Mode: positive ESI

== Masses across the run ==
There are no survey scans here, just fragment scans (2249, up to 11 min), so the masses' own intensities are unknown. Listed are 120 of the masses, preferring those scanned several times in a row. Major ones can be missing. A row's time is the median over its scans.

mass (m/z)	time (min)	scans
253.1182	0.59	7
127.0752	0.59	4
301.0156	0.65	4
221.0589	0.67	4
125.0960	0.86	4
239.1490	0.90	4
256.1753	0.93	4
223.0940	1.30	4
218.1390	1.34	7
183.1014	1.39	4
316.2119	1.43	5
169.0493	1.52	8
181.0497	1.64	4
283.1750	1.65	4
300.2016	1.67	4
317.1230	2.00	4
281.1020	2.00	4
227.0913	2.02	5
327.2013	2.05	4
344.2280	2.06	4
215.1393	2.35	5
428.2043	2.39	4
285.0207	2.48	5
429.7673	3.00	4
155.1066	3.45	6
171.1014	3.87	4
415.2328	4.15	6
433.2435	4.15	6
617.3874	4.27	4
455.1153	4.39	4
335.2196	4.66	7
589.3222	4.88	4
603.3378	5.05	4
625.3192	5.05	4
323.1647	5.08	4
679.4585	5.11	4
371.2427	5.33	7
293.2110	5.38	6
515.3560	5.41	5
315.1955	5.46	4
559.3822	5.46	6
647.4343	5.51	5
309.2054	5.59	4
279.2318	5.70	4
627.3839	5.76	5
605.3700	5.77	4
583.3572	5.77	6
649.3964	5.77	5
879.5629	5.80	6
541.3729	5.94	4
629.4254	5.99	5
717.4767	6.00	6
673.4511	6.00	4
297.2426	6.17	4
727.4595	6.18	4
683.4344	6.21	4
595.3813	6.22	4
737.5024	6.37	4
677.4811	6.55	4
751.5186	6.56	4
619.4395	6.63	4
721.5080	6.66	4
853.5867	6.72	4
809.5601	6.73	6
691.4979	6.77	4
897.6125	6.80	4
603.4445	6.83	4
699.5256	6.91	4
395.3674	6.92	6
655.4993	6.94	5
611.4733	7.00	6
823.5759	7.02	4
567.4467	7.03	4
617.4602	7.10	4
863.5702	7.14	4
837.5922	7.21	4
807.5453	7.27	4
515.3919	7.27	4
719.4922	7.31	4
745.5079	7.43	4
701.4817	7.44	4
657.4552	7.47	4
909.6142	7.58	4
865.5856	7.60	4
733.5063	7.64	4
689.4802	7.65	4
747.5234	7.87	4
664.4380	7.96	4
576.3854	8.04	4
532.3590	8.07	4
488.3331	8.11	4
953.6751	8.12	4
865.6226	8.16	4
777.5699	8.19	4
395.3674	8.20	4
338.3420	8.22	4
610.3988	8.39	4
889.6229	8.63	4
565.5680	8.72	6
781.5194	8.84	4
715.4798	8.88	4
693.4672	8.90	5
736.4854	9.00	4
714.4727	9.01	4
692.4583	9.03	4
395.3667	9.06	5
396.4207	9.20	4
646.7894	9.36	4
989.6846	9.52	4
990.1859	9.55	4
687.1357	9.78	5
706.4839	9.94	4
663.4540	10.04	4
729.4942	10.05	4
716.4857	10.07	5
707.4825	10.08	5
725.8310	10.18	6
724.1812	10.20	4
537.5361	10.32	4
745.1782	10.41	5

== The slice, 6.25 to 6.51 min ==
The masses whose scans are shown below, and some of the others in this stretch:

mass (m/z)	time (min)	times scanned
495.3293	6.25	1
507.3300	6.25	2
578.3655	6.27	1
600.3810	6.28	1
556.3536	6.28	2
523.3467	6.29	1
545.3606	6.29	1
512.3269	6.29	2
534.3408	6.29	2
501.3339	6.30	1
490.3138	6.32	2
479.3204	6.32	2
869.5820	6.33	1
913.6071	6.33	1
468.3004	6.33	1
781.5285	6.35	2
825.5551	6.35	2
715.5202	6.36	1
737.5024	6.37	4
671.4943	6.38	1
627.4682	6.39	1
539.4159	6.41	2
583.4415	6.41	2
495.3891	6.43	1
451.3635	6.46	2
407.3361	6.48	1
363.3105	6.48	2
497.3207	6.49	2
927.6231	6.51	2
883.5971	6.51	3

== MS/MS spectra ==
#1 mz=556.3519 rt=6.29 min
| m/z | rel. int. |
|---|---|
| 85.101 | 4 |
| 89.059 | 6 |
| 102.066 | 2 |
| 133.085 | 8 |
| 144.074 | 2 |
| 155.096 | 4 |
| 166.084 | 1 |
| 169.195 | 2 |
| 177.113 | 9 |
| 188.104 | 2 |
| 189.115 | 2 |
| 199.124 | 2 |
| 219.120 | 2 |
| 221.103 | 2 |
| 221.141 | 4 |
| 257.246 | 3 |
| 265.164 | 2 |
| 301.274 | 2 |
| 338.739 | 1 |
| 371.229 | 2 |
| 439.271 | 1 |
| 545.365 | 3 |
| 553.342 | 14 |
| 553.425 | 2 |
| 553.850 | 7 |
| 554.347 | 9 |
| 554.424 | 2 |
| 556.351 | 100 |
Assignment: Fragments with one fitting formula: 102.066 C3H8N3O+, 85.101 C6H13+. No formula scored well. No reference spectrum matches.

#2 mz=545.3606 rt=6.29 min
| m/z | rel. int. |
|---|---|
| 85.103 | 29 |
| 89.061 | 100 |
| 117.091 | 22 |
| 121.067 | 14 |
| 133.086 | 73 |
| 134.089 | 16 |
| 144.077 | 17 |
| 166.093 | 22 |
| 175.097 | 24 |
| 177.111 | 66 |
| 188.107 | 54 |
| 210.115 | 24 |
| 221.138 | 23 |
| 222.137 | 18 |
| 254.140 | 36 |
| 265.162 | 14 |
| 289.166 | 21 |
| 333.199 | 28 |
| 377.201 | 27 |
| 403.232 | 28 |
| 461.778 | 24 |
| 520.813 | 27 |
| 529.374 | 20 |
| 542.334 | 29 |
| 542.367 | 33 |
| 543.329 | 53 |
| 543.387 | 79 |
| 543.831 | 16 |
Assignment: Fragments with one fitting formula: 144.077 C5H10N3O2+. No formula scored well. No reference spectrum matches.

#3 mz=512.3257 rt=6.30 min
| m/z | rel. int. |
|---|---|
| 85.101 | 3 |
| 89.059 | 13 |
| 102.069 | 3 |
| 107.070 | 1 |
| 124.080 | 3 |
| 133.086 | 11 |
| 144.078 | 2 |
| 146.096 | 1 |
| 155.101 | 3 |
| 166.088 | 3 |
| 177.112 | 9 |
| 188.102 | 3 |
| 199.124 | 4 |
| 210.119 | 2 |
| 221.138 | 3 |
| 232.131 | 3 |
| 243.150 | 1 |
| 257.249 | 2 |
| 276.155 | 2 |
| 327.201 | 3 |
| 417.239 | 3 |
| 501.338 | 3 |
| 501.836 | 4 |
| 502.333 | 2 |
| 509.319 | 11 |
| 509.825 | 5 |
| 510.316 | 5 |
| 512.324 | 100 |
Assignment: Fragments with one fitting formula: 146.096 C10H12N+, 107.070 C4H11O3+, 89.059 C4H9O2+, 85.101 C6H13+. Often a marker: 89.059 (polyethylene glycol unit); isomers are possible. No formula scored well. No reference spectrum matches.

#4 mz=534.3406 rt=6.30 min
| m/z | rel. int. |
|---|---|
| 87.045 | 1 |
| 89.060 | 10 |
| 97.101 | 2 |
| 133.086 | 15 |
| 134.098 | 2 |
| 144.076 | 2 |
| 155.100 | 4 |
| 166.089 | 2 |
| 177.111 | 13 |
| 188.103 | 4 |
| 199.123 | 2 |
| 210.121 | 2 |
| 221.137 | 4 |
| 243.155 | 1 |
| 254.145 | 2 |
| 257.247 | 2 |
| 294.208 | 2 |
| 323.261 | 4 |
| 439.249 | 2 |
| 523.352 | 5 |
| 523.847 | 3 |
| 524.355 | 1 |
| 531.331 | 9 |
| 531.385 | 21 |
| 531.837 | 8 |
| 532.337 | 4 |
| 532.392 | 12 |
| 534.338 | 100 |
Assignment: Fragments with one fitting formula: 97.101 C7H13+, 89.060 C4H9O2+. Often a marker: 89.060 (polyethylene glycol unit); isomers are possible. No formula scored well. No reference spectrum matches.

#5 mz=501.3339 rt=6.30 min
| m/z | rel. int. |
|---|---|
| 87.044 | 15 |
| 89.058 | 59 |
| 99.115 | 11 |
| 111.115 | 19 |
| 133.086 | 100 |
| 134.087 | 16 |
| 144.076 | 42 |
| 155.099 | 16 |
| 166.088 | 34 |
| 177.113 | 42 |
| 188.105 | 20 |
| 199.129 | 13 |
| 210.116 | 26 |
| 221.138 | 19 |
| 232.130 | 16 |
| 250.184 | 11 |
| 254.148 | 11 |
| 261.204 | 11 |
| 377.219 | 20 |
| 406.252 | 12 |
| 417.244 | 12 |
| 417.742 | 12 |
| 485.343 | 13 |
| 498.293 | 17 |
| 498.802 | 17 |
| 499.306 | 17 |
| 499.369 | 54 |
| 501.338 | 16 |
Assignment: Fragments with one fitting formula: 87.044 C4H7O2+. No formula scored well. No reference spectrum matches.

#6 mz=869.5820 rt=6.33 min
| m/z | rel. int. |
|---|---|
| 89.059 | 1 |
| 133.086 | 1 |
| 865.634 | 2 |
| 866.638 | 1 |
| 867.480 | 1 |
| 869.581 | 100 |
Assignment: Best ion formula, uncertain: C42H86NaO16+. This ion alone may not settle the call.

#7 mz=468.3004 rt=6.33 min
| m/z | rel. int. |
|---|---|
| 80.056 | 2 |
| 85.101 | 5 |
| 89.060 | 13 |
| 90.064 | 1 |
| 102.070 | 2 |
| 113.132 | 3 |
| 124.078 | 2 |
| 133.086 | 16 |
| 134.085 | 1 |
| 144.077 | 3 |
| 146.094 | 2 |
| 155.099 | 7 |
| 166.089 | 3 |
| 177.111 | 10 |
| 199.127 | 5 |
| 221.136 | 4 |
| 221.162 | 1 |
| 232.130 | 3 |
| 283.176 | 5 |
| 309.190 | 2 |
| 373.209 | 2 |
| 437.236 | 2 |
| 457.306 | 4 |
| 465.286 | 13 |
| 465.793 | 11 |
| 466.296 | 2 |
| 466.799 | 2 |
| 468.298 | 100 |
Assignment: Fragments with one fitting formula: 144.077 C5H10N3O2+, 113.132 C8H17+, 89.060 C4H9O2+, 85.101 C6H13+. Often a marker: 89.060 (polyethylene glycol unit); isomers are possible. No formula scored well. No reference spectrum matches.

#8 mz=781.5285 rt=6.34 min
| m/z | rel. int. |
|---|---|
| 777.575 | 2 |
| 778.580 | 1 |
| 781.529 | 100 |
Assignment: Best ion formula, uncertain: C38H78NaO14+. This ion alone may not settle the call.

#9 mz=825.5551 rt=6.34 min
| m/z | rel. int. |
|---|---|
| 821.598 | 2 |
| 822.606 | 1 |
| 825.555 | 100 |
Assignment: Best ion formula, uncertain: C40H82NaO15+. This ion alone may not settle the call.

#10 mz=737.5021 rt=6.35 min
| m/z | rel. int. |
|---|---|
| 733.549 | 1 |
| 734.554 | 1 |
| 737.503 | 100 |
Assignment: Best ion formula, uncertain: C36H74NaO13+. A better scan would help confirm this.

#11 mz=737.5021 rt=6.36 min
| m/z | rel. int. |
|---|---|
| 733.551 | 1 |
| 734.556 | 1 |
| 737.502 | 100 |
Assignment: Best ion formula, uncertain: C36H74NaO13+. A better scan would help confirm this.

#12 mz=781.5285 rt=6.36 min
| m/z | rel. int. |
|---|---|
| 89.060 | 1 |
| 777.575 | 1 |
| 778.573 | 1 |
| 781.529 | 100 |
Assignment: Best ion formula, uncertain: C38H78NaO14+. This ion alone may not settle the call.

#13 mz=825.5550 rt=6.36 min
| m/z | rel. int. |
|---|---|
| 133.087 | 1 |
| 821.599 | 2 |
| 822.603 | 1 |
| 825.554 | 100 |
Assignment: Best ion formula, uncertain: C40H82NaO15+. This ion alone may not settle the call.

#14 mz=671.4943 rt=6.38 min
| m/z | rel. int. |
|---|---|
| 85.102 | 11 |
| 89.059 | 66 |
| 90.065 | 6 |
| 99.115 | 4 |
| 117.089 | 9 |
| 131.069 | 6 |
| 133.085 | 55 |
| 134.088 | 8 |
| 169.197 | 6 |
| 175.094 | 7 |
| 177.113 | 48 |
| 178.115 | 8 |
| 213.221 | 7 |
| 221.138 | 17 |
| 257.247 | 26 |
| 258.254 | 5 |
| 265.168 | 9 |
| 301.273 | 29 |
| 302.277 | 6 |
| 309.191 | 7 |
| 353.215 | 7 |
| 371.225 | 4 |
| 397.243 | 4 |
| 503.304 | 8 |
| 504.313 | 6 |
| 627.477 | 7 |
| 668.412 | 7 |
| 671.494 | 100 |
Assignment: C34H71O12+; most likely C34H70O12 as [M+H]+. No structure assigned. A better scan would help confirm this.
Possible structures for C34H70O12 [M+H]+ (probability):
  CCCCCCCCCCCCOCCOCCOCCOCCOCCOCCOCCOCCOCCOCCOCCO 31%
  CCCCCCCOCCOCCOCCOCCOCCOCCOCCOCCOCCOCCOCCOCCCCC 7%
  none of these 62%

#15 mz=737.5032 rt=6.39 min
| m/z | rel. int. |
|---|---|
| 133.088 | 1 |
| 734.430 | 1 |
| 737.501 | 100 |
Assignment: Best ion formula, uncertain: C36H74NaO13+. This ion alone may not settle the call.

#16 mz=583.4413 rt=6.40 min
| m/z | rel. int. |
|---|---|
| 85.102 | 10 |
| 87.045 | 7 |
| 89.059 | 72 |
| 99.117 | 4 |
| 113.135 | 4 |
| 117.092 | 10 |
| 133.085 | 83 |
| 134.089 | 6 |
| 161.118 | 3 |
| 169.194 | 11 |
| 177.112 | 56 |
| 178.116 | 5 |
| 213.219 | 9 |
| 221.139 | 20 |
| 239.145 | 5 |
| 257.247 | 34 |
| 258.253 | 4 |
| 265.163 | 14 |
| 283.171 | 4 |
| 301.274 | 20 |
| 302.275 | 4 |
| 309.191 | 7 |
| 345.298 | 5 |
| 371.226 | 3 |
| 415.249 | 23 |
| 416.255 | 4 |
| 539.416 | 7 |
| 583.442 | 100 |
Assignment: Tentatively Polidocanol, CCCCCCCCCCCCOCCOCCOCCOCCOCCOCCOCCOCCOCCO or a related isomer (C30H62O10, [M+H]+). Likely class: Organooxygen compounds.

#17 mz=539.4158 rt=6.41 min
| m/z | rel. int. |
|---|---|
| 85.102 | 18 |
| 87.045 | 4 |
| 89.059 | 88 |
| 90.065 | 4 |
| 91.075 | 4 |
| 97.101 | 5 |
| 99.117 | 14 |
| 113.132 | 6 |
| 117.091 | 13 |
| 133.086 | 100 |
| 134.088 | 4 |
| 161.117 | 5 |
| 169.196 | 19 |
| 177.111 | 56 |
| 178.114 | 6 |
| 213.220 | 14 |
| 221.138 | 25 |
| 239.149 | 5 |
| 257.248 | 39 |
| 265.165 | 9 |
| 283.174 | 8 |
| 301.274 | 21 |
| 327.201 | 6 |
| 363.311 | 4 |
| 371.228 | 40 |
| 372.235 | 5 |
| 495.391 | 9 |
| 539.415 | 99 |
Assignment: Tentatively Octaethylene glycol monododecyl ether, CCCCCCCCCCCCOCCOCCOCCOCCOCCOCCOCCOCCO or a related isomer (C28H58O9, [M+H]+). Likely class: Organooxygen compounds.

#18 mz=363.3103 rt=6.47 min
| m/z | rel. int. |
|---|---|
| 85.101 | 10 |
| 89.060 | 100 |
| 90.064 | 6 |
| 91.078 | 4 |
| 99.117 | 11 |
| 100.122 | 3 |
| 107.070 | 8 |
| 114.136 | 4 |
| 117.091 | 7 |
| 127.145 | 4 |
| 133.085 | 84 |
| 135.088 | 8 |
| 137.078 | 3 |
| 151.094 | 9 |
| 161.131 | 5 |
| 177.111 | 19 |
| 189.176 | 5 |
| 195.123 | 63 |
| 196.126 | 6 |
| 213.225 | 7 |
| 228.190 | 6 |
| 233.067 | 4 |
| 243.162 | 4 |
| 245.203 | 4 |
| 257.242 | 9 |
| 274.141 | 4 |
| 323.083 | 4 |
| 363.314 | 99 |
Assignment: Fragments with one fitting formula: 117.091 C6H13O2+, 107.070 C4H11O3+, 99.117 C7H15+, 89.060 C4H9O2+, 85.101 C6H13+. Often a marker: 89.060 (polyethylene glycol unit); isomers are possible. No formula scored well. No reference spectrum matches.

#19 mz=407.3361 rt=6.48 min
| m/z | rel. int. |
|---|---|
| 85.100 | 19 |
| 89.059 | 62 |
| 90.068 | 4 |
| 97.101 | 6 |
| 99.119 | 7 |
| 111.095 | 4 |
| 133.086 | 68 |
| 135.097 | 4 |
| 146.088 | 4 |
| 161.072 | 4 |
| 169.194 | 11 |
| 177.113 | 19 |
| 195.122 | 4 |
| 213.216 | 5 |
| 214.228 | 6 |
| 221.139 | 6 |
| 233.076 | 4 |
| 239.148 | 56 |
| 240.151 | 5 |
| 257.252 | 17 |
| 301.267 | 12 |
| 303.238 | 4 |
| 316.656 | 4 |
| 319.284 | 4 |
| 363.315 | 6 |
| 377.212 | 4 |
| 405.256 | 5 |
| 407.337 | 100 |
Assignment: Tentatively Laureth-5, CCCCCCCCCCCCOCCOCCOCCOCCOCCO or a related isomer (C22H46O6, [M+H]+). A better scan would help confirm this.
Possible structures for C22H46O6 [M+H]+ (probability):
  Laureth-5, CCCCCCCCCCCCOCCOCCOCCOCCOCCO 36%
  CCCCCCCCCC(C)COCCOCCOCCOCCOCCO 5%
  CCCCCCCCC(C)CCOCCOCCOCCOCCOCCO 4%
  CCCCCCCC(C)CCCOCCOCCOCCOCCOCCO 4%
  CCCCCCCCCCC(C)OCCOCCOCCOCCOCCO 4%
  none of these 47%

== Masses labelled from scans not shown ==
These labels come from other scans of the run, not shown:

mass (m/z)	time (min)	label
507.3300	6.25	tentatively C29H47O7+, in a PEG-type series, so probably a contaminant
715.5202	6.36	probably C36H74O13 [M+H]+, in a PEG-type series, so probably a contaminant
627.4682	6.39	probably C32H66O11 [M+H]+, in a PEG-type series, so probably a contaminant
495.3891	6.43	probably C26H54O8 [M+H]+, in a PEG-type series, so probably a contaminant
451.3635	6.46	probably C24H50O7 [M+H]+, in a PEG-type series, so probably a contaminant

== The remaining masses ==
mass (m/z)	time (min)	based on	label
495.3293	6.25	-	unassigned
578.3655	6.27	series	probably an ethoxylated polymer, one of a series with steps of C2H4O
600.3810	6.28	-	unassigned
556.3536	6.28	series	probably an ethoxylated polymer, one of a series with steps of C2H4O
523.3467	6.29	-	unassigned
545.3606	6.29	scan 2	unassigned
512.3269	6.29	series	probably an ethoxylated polymer, one of a series with steps of C2H4O
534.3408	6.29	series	probably an ethoxylated polymer, one of a series with steps of C2H4O
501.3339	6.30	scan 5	unassigned
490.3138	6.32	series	probably an ethoxylated polymer, one of a series with steps of C2H4O
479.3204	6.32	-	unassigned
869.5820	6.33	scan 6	tentatively C42H86NaO16+, in a PEG-type series, so probably a contaminant
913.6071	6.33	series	probably an ethoxylated polymer, one of a series with steps of C2H4O
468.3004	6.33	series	probably an ethoxylated polymer, one of a series with steps of C2H4O
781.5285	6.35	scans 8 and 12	tentatively C38H78NaO14+, in a PEG-type series, so probably a contaminant
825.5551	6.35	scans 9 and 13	tentatively C40H82NaO15+, in a PEG-type series, so probably a contaminant
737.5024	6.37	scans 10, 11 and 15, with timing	probably [M+Na]+ of the molecule that gives 715.5202 (C36H74O13), in a PEG-type series, so probably a contaminant
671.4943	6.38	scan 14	probably C34H70O12 [M+H]+, in a PEG-type series, so probably a contaminant
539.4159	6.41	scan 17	tentatively Octaethylene glycol monododecyl ether or an isomer, C28H58O9 [M+H]+, usually a lab contaminant
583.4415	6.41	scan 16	tentatively Polidocanol or an isomer, C30H62O10 [M+H]+, usually a lab contaminant
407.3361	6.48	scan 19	tentatively Laureth-5 or an isomer, C22H46O6 [M+H]+, usually a lab contaminant
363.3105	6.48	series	probably an ethoxylated polymer, one of a series with steps of C2H4O
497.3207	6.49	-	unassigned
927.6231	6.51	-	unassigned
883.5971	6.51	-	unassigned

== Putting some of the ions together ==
- At 6.36 min, 2 masses probably come from one molecule, C36H74O13, in a PEG-type series, so probably a contaminant: 715.5202 [M+H]+ and 737.5024 [M+Na]+.